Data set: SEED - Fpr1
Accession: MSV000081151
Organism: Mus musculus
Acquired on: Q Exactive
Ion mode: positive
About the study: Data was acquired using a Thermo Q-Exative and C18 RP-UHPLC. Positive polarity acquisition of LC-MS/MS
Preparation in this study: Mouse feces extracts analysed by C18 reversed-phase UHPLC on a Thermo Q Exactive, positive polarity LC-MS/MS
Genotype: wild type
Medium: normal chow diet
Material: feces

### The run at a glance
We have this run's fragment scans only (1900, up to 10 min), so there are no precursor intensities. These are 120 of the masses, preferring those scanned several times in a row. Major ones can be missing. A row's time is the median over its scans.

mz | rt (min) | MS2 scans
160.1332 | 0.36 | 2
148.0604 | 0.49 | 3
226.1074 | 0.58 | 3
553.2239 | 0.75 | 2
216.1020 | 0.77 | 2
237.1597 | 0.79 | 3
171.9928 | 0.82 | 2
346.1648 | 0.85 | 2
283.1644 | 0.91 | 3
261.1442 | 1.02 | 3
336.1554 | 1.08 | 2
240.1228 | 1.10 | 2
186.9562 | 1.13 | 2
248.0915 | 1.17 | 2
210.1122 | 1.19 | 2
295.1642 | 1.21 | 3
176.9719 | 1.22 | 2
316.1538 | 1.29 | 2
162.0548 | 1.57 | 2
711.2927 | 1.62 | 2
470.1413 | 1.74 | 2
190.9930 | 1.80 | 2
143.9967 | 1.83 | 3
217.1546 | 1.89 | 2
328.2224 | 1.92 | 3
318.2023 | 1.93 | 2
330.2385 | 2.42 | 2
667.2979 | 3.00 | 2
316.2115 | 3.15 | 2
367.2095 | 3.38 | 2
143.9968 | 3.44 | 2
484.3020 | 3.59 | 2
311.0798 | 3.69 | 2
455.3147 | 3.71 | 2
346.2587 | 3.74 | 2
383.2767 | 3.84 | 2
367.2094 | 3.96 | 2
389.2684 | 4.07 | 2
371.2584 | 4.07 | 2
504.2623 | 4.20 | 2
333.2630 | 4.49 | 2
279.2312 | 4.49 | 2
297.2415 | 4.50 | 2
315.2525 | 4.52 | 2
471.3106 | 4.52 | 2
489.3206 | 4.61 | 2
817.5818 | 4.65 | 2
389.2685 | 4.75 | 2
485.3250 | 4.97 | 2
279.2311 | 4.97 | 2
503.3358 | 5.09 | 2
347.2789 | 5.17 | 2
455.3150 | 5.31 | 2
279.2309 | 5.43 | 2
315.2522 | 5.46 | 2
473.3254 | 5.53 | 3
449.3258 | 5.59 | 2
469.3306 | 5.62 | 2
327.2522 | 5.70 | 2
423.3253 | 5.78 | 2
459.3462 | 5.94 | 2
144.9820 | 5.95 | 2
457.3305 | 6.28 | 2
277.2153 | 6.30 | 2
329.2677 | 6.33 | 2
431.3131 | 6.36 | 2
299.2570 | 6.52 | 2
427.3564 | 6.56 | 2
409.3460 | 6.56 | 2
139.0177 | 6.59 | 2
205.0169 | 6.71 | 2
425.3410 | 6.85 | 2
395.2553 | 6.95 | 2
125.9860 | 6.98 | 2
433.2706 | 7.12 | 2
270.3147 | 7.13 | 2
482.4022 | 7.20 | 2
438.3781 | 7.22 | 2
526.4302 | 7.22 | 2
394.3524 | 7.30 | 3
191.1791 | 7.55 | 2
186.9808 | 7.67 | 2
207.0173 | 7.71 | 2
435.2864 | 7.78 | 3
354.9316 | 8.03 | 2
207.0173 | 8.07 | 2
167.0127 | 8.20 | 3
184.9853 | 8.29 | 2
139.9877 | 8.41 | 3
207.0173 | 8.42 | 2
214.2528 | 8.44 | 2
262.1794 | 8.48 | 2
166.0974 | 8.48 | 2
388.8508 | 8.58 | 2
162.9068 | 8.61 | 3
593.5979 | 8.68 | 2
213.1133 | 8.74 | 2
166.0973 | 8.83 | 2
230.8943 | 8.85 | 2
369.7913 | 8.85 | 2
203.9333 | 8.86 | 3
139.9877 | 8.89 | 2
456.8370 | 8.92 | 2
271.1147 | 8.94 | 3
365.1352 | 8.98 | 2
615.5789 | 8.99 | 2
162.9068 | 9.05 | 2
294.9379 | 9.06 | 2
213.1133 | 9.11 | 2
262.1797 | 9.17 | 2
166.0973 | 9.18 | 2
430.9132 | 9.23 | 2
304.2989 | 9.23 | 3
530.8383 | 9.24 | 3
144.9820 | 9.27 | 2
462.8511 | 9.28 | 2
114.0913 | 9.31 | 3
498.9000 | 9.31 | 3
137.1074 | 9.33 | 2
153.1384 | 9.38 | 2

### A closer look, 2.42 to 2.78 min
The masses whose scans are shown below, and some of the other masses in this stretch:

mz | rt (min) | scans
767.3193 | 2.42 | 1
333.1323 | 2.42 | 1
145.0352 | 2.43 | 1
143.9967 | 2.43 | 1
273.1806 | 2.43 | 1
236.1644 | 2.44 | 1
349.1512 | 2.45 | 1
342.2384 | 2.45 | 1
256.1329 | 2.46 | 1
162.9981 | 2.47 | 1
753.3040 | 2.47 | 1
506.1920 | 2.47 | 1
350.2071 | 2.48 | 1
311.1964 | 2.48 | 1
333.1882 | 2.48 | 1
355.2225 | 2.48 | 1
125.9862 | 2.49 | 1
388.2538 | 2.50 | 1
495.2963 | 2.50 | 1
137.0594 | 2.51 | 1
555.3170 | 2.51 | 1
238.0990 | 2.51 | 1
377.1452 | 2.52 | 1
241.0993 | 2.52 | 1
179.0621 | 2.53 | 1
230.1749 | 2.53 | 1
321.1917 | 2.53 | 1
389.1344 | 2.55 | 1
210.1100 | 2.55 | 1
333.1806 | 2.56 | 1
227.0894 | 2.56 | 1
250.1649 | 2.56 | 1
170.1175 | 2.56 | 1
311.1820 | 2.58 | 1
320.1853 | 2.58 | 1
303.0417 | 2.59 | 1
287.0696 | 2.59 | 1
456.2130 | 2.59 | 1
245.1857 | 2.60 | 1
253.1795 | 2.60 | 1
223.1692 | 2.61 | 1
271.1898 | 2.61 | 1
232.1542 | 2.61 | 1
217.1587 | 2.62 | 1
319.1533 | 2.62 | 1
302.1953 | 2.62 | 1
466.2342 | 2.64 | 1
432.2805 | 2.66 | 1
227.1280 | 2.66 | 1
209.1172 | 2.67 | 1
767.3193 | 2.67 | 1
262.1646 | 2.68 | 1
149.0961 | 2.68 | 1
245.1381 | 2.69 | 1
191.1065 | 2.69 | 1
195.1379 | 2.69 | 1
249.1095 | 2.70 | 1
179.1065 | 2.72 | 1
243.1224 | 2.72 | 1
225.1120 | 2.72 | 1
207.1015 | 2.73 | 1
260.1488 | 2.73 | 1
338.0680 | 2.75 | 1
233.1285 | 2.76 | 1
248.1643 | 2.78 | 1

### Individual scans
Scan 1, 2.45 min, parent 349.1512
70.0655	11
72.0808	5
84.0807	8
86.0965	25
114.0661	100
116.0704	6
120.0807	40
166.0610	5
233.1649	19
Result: Small ions: 120.0807 C8H10N+, 116.0704 C5H10NO2+, 86.0965 C5H12N+, 84.0807 C5H10N+, 72.0808 C4H10N+, 70.0655 C4H8N+. No formula scored well. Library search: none.

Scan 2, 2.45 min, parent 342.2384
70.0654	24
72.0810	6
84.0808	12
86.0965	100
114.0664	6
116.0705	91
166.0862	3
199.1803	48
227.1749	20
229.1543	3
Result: Tentatively Ile-Ile-Pro, CCC(C)C(N)C(=O)NC(C(=O)N1CCCC1C(=O)O)C(C)CC or a related isomer (C17H31N3O4, [M+H]+).
Annotated peaks:
227.1749 C12H23N2O2+
199.1803 C11H23N2O+
116.0705 C5H10NO2+
114.0664 C4H8N3O+
86.0965 C5H12N+
84.0808 C5H10N+
72.0810 C4H10N+
70.0654 C4H8N+
Ranked candidates for C17H31N3O4 [M+H]+:
Ile-Ile-Pro, CCC(C)C(N)C(=O)NC(C(=O)N1CCCC1C(=O)O)C(C)CC 25%
Ile-Leu-Pro, CCC(C)C(N)C(=O)NC(CC(C)C)C(=O)N1CCCC1C(=O)O 8%
Leu-Ile-Pro, CCC(C)C(NC(=O)C(N)CC(C)C)C(=O)N1CCCC1C(=O)O 5%
Leu-Leu-Pro, CC(C)CC(N)C(=O)NC(CC(C)C)C(=O)N1CCCC1C(=O)O 5%
none of these 57%

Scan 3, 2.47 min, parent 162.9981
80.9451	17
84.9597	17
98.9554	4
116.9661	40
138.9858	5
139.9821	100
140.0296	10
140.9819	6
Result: Likely inorganic or metal-containing ion.

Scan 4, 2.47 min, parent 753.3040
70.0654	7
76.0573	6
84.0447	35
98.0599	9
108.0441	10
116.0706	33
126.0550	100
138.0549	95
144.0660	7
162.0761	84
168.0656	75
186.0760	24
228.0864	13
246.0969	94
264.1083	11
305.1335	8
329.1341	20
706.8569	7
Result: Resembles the [M+H]+ spectrum of (DAG)(NAM)-Ae (CC(=O)NC1C(OC2C(CO)OC(O)C(NC(C)=O)C2OC(C)C(=O)NC(C)C(=O)NC(CCC(=O)O)C(=O)O)OC(COC(C)=O)C(O)C1O, m/z 739.2880); the precursor differs by +CH2. Likely C30H48N4O18, observed as [M+H]+. The formula is firmer than the structure.
Annotated peaks:
246.0969 C10H16NO6+
228.0864 C10H14NO5+
186.0760 C8H12NO4+
168.0656 C8H10NO3+
162.0761 C6H12NO4+
144.0660 C6H10NO3+
138.0549 C7H8NO2+
126.0550 C6H8NO2+
116.0706 C5H10NO2+
108.0441 C6H6NO+
98.0599 C5H8NO+
84.0447 C4H6NO+

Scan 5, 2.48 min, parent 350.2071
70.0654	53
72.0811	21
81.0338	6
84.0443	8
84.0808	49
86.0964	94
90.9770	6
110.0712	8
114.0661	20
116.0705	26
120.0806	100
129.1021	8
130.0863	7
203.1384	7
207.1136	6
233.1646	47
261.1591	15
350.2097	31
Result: Tentatively Phe-Ile-Ala, CCC(C)C(NC(=O)C(N)Cc1ccccc1)C(=O)NC(C)C(=O)O or a related isomer (C18H27N3O4, [M+H]+). Class: Polypeptides.
Annotated peaks:
350.2097 C18H28N3O4+ precursor
261.1591 C15H21N2O2+ loss of C3H7NO2
233.1646 C14H21N2O+
207.1136 C11H15N2O2+
203.1384 C9H19N2O3+
130.0863 C6H12NO2+
129.1021 C6H13N2O+
120.0806 C8H10N+
116.0705 C5H10NO2+
114.0661 C4H8N3O+
110.0712 C5H8N3+
86.0964 C5H12N+
84.0808 C5H10N+
84.0443 C4H6NO+
81.0338 C5H5O+
72.0811 C4H10N+
70.0654 C4H8N+
Ranked candidates for C18H27N3O4 [M+H]+:
Phe-Ile-Ala, CCC(C)C(NC(=O)C(N)Cc1ccccc1)C(=O)NC(C)C(=O)O 6%
Leu-Phe-Ala, CC(C)CC(N)C(=O)NC(Cc1ccccc1)C(=O)NC(C)C(=O)O 6%
Ile-Phe-Ala, CCC(C)C(N)C(=O)NC(Cc1ccccc1)C(=O)NC(C)C(=O)O 4%
Phe-Ala-Ile, CCC(C)C(NC(=O)C(C)NC(=O)C(N)Cc1ccccc1)C(=O)O 3%
none of these 81%

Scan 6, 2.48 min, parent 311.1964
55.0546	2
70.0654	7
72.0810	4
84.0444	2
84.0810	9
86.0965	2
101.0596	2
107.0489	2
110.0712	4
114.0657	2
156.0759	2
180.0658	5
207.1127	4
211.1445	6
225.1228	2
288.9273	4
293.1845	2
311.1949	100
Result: Best ion formula, uncertain: C16H27N2O4+.
Annotated peaks:
311.1949 C16H27N2O4+ precursor
293.1845 C16H25N2O3+ loss of H2O
225.1228 C11H17N2O3+ loss of C5H10O
211.1445 C11H19N2O2+
207.1127 C11H15N2O2+
180.0658 C9H10NO3+
107.0489 C7H7O+
101.0596 C5H9O2+
86.0965 C5H12N+
84.0810 C5H10N+
84.0444 C4H6NO+
72.0810 C4H10N+
70.0654 C4H8N+
55.0546 C4H7+

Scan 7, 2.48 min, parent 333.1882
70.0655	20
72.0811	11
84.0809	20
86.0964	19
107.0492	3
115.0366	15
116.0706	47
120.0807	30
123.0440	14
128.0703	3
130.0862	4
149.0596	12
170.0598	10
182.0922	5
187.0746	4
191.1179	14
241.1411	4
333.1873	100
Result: Small ions: 120.0807 C8H10N+, 116.0706 C5H10NO2+, 86.0964 C5H12N+, 84.0809 C5H10N+, 72.0811 C4H10N+, 70.0655 C4H8N+. No formula scored well. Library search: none.

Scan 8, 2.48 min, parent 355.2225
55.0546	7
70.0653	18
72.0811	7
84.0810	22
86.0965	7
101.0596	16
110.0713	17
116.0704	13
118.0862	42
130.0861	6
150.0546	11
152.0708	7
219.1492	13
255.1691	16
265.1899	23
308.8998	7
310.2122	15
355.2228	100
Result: Small ions: 152.0708 C8H10NO2+, 118.0862 C5H12NO2+, 116.0704 C5H10NO2+, 86.0965 C5H12N+, 84.0810 C5H10N+, 72.0811 C4H10N+, 70.0653 C4H8N+, 55.0546 C4H7+. Tentative formulas, best first: C18H31N2O5+ 0.37. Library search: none.

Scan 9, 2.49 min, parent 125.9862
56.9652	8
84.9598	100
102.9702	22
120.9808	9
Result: Probably not a sample metabolite as such: calcium adduct ion, CaC3H4NO2+.

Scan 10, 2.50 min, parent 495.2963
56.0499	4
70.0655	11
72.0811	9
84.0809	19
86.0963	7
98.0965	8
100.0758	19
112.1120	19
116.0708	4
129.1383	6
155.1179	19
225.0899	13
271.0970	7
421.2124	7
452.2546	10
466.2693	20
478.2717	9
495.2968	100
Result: Likely formula C28H38N4O4 ([M+H]+, ion C28H39N4O4+).
Annotated peaks:
495.2968 C28H39N4O4+ precursor
478.2717 C28H36N3O4+ loss of NH3
466.2693 C27H36N3O4+ loss of CH3N
452.2546 C26H34N3O4+ loss of C2H5N
421.2124 C25H29N2O4+ loss of C3H10N2
225.0899 C15H13O2+
155.1179 C8H15N2O+
129.1383 C7H17N2+
116.0708 C5H10NO2+
112.1120 C7H14N+
100.0758 C5H10NO+
98.0965 C6H12N+
86.0963 C5H12N+
84.0809 C5H10N+
72.0811 C4H10N+
70.0655 C4H8N+
56.0499 C3H6N+
Ranked candidates for C28H38N4O4 [M+H]+:
O=C1CC2NCCCNCCCCN(CCCN1)C(=O)CCc1ccc(O)c(c1)Oc1ccc2cc1 (in silico) 17%
O=C1CC2NCCCNCCCCN(CCCN1)C(=O)C(Cc1ccc(O)cc1)c1cc2ccc1O (in silico) 3%
none of these 80%

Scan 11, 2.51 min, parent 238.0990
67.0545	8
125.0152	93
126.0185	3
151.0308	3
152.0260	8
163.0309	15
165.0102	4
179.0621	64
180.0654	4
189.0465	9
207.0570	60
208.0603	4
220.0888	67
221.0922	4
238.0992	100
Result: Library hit: Ketamine; C13H16ClNO; [M+H]+; CNC1(c2ccccc2Cl)CCCCC1=O.
Annotated peaks:
238.0992 C13H17ClNO+ precursor
220.0888 C13H15ClN+ loss of H2O
207.0570 C12H12ClO+ loss of CH5N
189.0465 C12H10Cl+
179.0621 C11H12Cl+ loss of C2H5NO
165.0102 C9H6ClO+ loss of C4H11N
163.0309 C10H8Cl+ loss of C3H9NO
152.0260 C8H7ClN+ loss of C5H10O
151.0308 C9H8Cl+ loss of C4H9NO
125.0152 C7H6Cl+ chlorobenzyl
67.0545 C5H7+

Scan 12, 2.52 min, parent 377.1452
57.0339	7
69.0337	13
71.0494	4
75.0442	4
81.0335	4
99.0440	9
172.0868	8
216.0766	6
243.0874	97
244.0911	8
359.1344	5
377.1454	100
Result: Putatively Riboflavin (C17H20N4O6, [M+H]+): Cc1cc2nc3c(O)nc(=O)nc-3n(CC(O)C(O)C(O)CO)c2cc1C.
Annotated peaks:
377.1454 C17H21N4O6+ precursor
359.1344 C17H19N4O5+ loss of H2O
216.0766 C11H10N3O2+
172.0868 C10H10N3+
99.0440 C5H7O2+
81.0335 C5H5O+
75.0442 C3H7O2+
71.0494 C4H7O+
69.0337 C4H5O+
57.0339 C3H5O+

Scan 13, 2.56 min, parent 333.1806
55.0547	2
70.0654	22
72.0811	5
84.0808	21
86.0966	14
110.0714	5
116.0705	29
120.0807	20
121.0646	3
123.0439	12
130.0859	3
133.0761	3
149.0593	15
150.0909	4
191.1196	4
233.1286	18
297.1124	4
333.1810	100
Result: Composition C18H25N2O4+; not identified further. This ion alone may not settle the call.
Annotated peaks:
333.1810 C18H25N2O4+ precursor
233.1286 C13H17N2O2+
150.0909 C9H12NO+
149.0593 C9H9O2+
133.0761 C8H9N2+
130.0859 C6H12NO2+
123.0439 C7H7O2+
121.0646 C8H9O+
120.0807 C8H10N+
116.0705 C5H10NO2+
86.0966 C5H12N+
84.0808 C5H10N+
72.0811 C4H10N+
70.0654 C4H8N+
55.0547 C4H7+

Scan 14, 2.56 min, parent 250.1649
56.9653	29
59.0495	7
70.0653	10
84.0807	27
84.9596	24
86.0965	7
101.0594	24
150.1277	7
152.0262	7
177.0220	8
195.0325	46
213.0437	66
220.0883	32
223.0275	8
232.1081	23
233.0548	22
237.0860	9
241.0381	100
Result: Best ion formula, uncertain: C11H24NO5+. This ion alone may not settle the call. Much of the strong signal is not assigned to this ion.

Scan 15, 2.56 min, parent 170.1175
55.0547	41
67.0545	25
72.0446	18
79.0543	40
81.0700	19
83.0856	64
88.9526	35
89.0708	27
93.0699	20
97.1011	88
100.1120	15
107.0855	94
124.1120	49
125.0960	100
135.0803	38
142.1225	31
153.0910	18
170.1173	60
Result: Level 3: related to the [M+H-H2O]+ ion of Azelaic acid, O=C(O)CCCCCCCC(=O)O, with +HN -O (-0.9840 Da). Ion formula C9H16NO2+. The formula is firmer than the structure.
Annotated peaks:
170.1173 C9H16NO2+ precursor
153.0910 C9H13O2+ loss of NH3
135.0803 C9H11O+ loss of H2O + NH3
125.0960 C8H13O+ loss of CH3NO
124.1120 C8H14N+ loss of CH2O2
107.0855 C8H11+ loss of CH5NO2
100.1120 C6H14N+ loss of C3H2O2
97.1011 C7H13+ loss of C2H3NO2
93.0699 C7H9+ loss of C2H7NO2
83.0856 C6H11+ loss of C3H5NO2
81.0700 C6H9+ loss of C3H7NO2
79.0543 C6H7+ loss of C3H9NO2
72.0446 C3H6NO+ loss of C6H10O
67.0545 C5H7+
55.0547 C4H7+

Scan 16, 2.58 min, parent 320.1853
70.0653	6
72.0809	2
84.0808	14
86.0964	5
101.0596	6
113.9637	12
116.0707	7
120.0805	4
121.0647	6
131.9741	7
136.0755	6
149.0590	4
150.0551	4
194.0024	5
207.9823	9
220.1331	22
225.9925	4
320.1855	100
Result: Likely formula C18H25NO4 ([M+H]+, ion C18H26NO4+).
Annotated peaks:
320.1855 C18H26NO4+ precursor
220.1331 C13H18NO2+
150.0551 C8H8NO2+
149.0590 C9H9O2+
136.0755 C8H10NO+
121.0647 C8H9O+
120.0805 C8H10N+
116.0707 C5H10NO2+
101.0596 C5H9O2+
86.0964 C5H12N+
84.0808 C5H10N+
72.0809 C4H10N+
70.0653 C4H8N+

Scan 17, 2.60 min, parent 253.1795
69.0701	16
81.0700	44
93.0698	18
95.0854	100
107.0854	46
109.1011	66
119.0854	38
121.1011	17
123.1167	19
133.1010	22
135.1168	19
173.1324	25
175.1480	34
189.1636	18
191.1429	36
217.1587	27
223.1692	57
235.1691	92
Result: Likely formula C15H24O3 ([M+H]+, ion C15H25O3+).
Annotated peaks:
235.1691 C15H23O2+ loss of H2O
223.1692 C14H23O2+ loss of CH2O
217.1587 C15H21O+ loss of 2 H2O
191.1429 C13H19O+ loss of C2H6O2
189.1636 C14H21+ loss of CH2O2 + H2O
175.1480 C13H19+ loss of C2H6O3
173.1324 C13H17+
135.1168 C10H15+
133.1010 C10H13+
123.1167 C9H15+
121.1011 C9H13+
119.0854 C9H11+
109.1011 C8H13+
107.0854 C8H11+
95.0854 C7H11+
93.0698 C7H9+
81.0700 C6H9+
69.0701 C5H9+

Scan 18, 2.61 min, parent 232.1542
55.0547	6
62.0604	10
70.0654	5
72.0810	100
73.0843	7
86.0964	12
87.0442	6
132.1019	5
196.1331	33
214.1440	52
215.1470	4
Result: Composition C11H22NO4+; not identified further.
Annotated peaks:
214.1440 C11H20NO3+ loss of H2O
196.1331 C11H18NO2+ loss of 2 H2O
132.1019 C6H14NO2+
87.0442 C4H7O2+
86.0964 C5H12N+
72.0810 C4H10N+
70.0654 C4H8N+
62.0604 C2H8NO+
55.0547 C4H7+

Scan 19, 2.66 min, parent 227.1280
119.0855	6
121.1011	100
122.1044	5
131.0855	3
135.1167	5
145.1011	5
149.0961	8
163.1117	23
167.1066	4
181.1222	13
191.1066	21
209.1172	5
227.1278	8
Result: Composition C12H19O4+; not identified further.
Annotated peaks:
227.1278 C12H19O4+ precursor
209.1172 C12H17O3+ loss of H2O
191.1066 C12H15O2+ loss of 2 H2O
181.1222 C11H17O2+ loss of CH2O2
167.1066 C10H15O2+ loss of C2H4O2
163.1117 C11H15O+ loss of CH2O2 + H2O
149.0961 C10H13O+ loss of C2H6O3
145.1011 C11H13+
135.1167 C10H15+ loss of C2H4O4
121.1011 C9H13+
119.0855 C9H11+

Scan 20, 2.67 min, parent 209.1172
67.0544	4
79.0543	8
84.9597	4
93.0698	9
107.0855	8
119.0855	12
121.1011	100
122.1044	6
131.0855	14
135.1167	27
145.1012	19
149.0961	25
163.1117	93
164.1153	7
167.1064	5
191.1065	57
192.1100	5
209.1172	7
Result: Composition C12H17O3+; not identified further.
Annotated peaks:
209.1172 C12H17O3+ precursor
191.1065 C12H15O2+ loss of H2O
167.1064 C10H15O2+ loss of C2H2O
163.1117 C11H15O+ loss of CH2O2
149.0961 C10H13O+ loss of C2H4O2
145.1012 C11H13+ loss of CH2O2 + H2O
135.1167 C10H15+ loss of C2H2O3
131.0855 C10H11+ loss of C2H6O3
121.1011 C9H13+ loss of C3H4O3
119.0855 C9H11+ loss of C3H6O3
107.0855 C8H11+
93.0698 C7H9+
79.0543 C6H7+

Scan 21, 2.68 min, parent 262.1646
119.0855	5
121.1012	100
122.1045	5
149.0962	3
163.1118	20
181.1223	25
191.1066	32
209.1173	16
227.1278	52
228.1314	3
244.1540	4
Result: Composition C12H24NO5+; not identified further.
Annotated peaks:
227.1278 C12H19O4+ loss of H2O + NH3
209.1173 C12H17O3+ loss of 2 H2O + NH3
191.1066 C12H15O2+
181.1223 C11H17O2+
163.1118 C11H15O+
121.1012 C9H13+
119.0855 C9H11+

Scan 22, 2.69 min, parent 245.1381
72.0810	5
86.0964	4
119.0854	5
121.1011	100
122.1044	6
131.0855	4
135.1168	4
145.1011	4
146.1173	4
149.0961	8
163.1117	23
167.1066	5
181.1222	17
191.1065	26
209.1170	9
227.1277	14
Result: Likely formula C12H20O5 ([M+H]+, ion C12H21O5+).
Annotated peaks:
227.1277 C12H19O4+ loss of H2O
209.1170 C12H17O3+ loss of 2 H2O
191.1065 C12H15O2+ loss of 3 H2O
181.1222 C11H17O2+ loss of CH2O2 + H2O
167.1066 C10H15O2+ loss of C2H6O3
163.1117 C11H15O+
149.0961 C10H13O+
145.1011 C11H13+
135.1168 C10H15+
121.1011 C9H13+
119.0854 C9H11+

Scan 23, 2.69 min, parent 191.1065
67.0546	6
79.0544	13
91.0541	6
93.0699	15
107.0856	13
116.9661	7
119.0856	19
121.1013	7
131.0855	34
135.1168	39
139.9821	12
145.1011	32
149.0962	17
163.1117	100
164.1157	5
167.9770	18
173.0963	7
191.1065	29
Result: Composition C12H15O2+; not identified further.
Annotated peaks:
191.1065 C12H15O2+ precursor
173.0963 C12H13O+ loss of H2O
163.1117 C11H15O+ loss of CO
149.0962 C10H13O+ loss of C2H2O
145.1011 C11H13+ loss of CH2O2
135.1168 C10H15+ loss of C2O2
131.0855 C10H11+ loss of C2H4O2
121.1013 C9H13+ loss of C3H2O2
119.0856 C9H11+ loss of C3H4O2
107.0856 C8H11+ loss of C4H4O2
93.0699 C7H9+ loss of C5H6O2
91.0541 C7H7+
79.0544 C6H7+
67.0546 C5H7+

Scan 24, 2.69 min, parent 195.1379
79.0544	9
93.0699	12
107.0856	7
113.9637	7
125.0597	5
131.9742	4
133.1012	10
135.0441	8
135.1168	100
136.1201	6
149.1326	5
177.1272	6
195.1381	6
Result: Composition C12H19O2+; not identified further.
Annotated peaks:
195.1381 C12H19O2+ precursor
177.1272 C12H17O+ loss of H2O
149.1326 C11H17+ loss of CH2O2
135.1168 C10H15+ loss of C2H4O2
133.1012 C10H13+ loss of C2H6O2
125.0597 C7H9O2+ loss of C5H10
107.0856 C8H11+ loss of C4H8O2
93.0699 C7H9+
79.0544 C6H7+

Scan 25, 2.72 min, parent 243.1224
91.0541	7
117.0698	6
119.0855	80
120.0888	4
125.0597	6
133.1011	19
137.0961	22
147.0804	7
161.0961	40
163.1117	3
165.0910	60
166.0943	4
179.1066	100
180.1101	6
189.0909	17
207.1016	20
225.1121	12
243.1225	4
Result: Composition C12H19O5+; not identified further.
Annotated peaks:
243.1225 C12H19O5+ precursor
225.1121 C12H17O4+ loss of H2O
207.1016 C12H15O3+ loss of 2 H2O
189.0909 C12H13O2+ loss of 3 H2O
179.1066 C11H15O2+ loss of CH2O2 + H2O
165.0910 C10H13O2+ loss of C2H6O3
161.0961 C11H13O+
147.0804 C10H11O+
137.0961 C9H13O+
133.1011 C10H13+
125.0597 C7H9O2+
119.0855 C9H11+
117.0698 C9H9+
91.0541 C7H7+

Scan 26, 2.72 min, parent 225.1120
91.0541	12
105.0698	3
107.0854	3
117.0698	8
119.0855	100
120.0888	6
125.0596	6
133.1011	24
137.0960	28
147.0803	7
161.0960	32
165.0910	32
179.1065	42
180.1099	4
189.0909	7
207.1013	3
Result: Composition C12H17O4+; not identified further.
Annotated peaks:
189.0909 C12H13O2+ loss of 2 H2O
179.1065 C11H15O2+ loss of CH2O2
165.0910 C10H13O2+ loss of C2H4O2
161.0960 C11H13O+ loss of CH2O2 + H2O
147.0803 C10H11O+ loss of C2H6O3
137.0960 C9H13O+ loss of C3H4O3
133.1011 C10H13+ loss of C2H4O4
125.0596 C7H9O2+
119.0855 C9H11+
117.0698 C9H9+
91.0541 C7H7+

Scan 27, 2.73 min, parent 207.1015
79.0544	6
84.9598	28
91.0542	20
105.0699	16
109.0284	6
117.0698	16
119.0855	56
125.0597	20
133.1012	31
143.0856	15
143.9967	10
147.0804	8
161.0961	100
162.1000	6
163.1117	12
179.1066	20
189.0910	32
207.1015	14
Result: Composition C12H15O3+; not identified further.
Annotated peaks:
207.1015 C12H15O3+ precursor
189.0910 C12H13O2+ loss of H2O
179.1066 C11H15O2+ loss of CO
163.1117 C11H15O+ loss of CO2
161.0961 C11H13O+ loss of CH2O2
147.0804 C10H11O+ loss of C2H4O2
143.0856 C11H11+ loss of CH2O2 + H2O
133.1012 C10H13+ loss of C2H2O3
125.0597 C7H9O2+ loss of C5H6O
119.0855 C9H11+ loss of C3H4O3
117.0698 C9H9+ loss of C3H6O3
109.0284 C6H5O2+ loss of C6H10O
105.0699 C8H9+
91.0542 C7H7+
79.0544 C6H7+

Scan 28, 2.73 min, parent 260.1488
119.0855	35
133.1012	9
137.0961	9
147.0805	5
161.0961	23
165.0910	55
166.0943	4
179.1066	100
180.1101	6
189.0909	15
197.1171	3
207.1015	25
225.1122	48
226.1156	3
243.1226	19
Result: Composition C12H22NO5+; not identified further.
Annotated peaks:
243.1226 C12H19O5+ loss of NH3
225.1122 C12H17O4+ loss of H2O + NH3
207.1015 C12H15O3+ loss of 2 H2O + NH3
189.0909 C12H13O2+
179.1066 C11H15O2+
165.0910 C10H13O2+
161.0961 C11H13O+
147.0805 C10H11O+
137.0961 C9H13O+
133.1012 C10H13+
119.0855 C9H11+

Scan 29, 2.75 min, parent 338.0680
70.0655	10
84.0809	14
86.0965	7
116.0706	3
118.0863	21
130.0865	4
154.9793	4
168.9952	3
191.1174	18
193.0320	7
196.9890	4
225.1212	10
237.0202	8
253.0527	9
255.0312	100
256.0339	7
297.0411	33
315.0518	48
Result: Small ions: 118.0863 C5H12NO2+, 86.0965 C5H12N+, 84.0809 C5H10N+, 70.0655 C4H8N+. No formula scored well. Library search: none.

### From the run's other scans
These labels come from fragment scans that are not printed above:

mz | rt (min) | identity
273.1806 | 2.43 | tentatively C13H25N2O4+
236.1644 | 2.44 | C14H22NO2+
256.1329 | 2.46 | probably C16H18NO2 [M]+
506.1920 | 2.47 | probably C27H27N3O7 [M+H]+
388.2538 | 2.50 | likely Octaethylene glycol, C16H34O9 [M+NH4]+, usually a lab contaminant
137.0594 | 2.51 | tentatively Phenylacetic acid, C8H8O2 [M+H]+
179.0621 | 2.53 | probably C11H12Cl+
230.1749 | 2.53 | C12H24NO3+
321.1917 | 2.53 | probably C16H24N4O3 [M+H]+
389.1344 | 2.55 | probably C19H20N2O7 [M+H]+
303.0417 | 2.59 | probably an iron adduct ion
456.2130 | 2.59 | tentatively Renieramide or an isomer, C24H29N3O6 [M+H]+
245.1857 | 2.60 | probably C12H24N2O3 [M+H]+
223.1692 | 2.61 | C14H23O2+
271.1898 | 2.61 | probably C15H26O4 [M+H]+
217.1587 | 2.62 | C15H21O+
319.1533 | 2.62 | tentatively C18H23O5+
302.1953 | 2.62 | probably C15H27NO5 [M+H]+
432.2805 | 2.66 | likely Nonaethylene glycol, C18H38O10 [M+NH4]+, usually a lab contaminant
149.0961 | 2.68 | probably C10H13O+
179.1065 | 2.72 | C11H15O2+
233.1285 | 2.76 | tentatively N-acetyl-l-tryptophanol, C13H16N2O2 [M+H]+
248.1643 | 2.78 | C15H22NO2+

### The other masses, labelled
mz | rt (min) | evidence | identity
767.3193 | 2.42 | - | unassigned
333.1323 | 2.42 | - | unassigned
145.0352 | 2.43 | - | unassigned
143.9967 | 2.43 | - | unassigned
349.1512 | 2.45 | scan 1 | unassigned
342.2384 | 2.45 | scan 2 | tentatively Ile-Ile-Pro or an isomer, C17H31N3O4 [M+H]+
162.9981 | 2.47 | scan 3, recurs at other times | probably an inorganic or metal-containing ion (perhaps background, or a peak's tail)
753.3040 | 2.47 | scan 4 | probably C30H48N4O18 [M+H]+
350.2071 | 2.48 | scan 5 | tentatively Phe-Ile-Ala or an isomer, C18H27N3O4 [M+H]+
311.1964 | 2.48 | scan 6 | tentatively C16H27N2O4+
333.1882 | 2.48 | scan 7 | unassigned
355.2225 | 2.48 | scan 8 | unassigned
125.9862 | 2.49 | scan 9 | probably a calcium adduct ion
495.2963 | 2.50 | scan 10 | probably C28H38N4O4 [M+H]+
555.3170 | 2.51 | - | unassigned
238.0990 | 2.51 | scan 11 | putatively Ketamine, C13H16ClNO [M+H]+
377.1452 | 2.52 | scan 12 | putatively Riboflavin, C17H20N4O6 [M+H]+
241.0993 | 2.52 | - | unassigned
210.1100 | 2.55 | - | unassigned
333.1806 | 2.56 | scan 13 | probably C18H25N2O4+
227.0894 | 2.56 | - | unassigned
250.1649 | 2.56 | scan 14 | tentatively C11H24NO5+ (the spectrum may be mixed)
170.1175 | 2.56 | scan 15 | C9H16NO2+
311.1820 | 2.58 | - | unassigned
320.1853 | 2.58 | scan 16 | probably C18H25NO4 [M+H]+
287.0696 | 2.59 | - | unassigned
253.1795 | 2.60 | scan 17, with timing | probably [M+H-H2O]+ of the molecule that gives 271.1898 (C15H26O4)
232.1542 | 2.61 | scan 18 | C11H22NO4+
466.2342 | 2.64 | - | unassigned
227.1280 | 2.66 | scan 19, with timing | probably [M+H-H2O]+ of the molecule that gives 245.1381 (C12H20O5)
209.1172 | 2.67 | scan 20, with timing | probably [M+H-2H2O]+ of the molecule that gives 245.1381 (C12H20O5)
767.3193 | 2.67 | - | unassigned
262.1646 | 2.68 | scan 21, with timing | probably [M+NH4]+ of the molecule that gives 245.1381 (C12H20O5)
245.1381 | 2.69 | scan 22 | probably C12H20O5 [M+H]+
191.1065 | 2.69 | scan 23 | C12H15O2+
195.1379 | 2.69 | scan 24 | C12H19O2+
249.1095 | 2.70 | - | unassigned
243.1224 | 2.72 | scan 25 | C12H19O5+
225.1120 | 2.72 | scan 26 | C12H17O4+
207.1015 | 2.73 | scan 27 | C12H15O3+
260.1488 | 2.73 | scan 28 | C12H22NO5+
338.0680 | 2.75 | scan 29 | unassigned

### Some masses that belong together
- At 2.61 min, 2 masses probably come from one molecule, C15H26O4: 271.1898 [M+H]+ and 253.1795 [M+H-H2O]+.
- At 2.69 min, 4 masses probably come from one molecule, C12H20O5: 245.1381 [M+H]+, 262.1646 [M+NH4]+, 227.1280 [M+H-H2O]+ and 209.1172 [M+H-2H2O]+.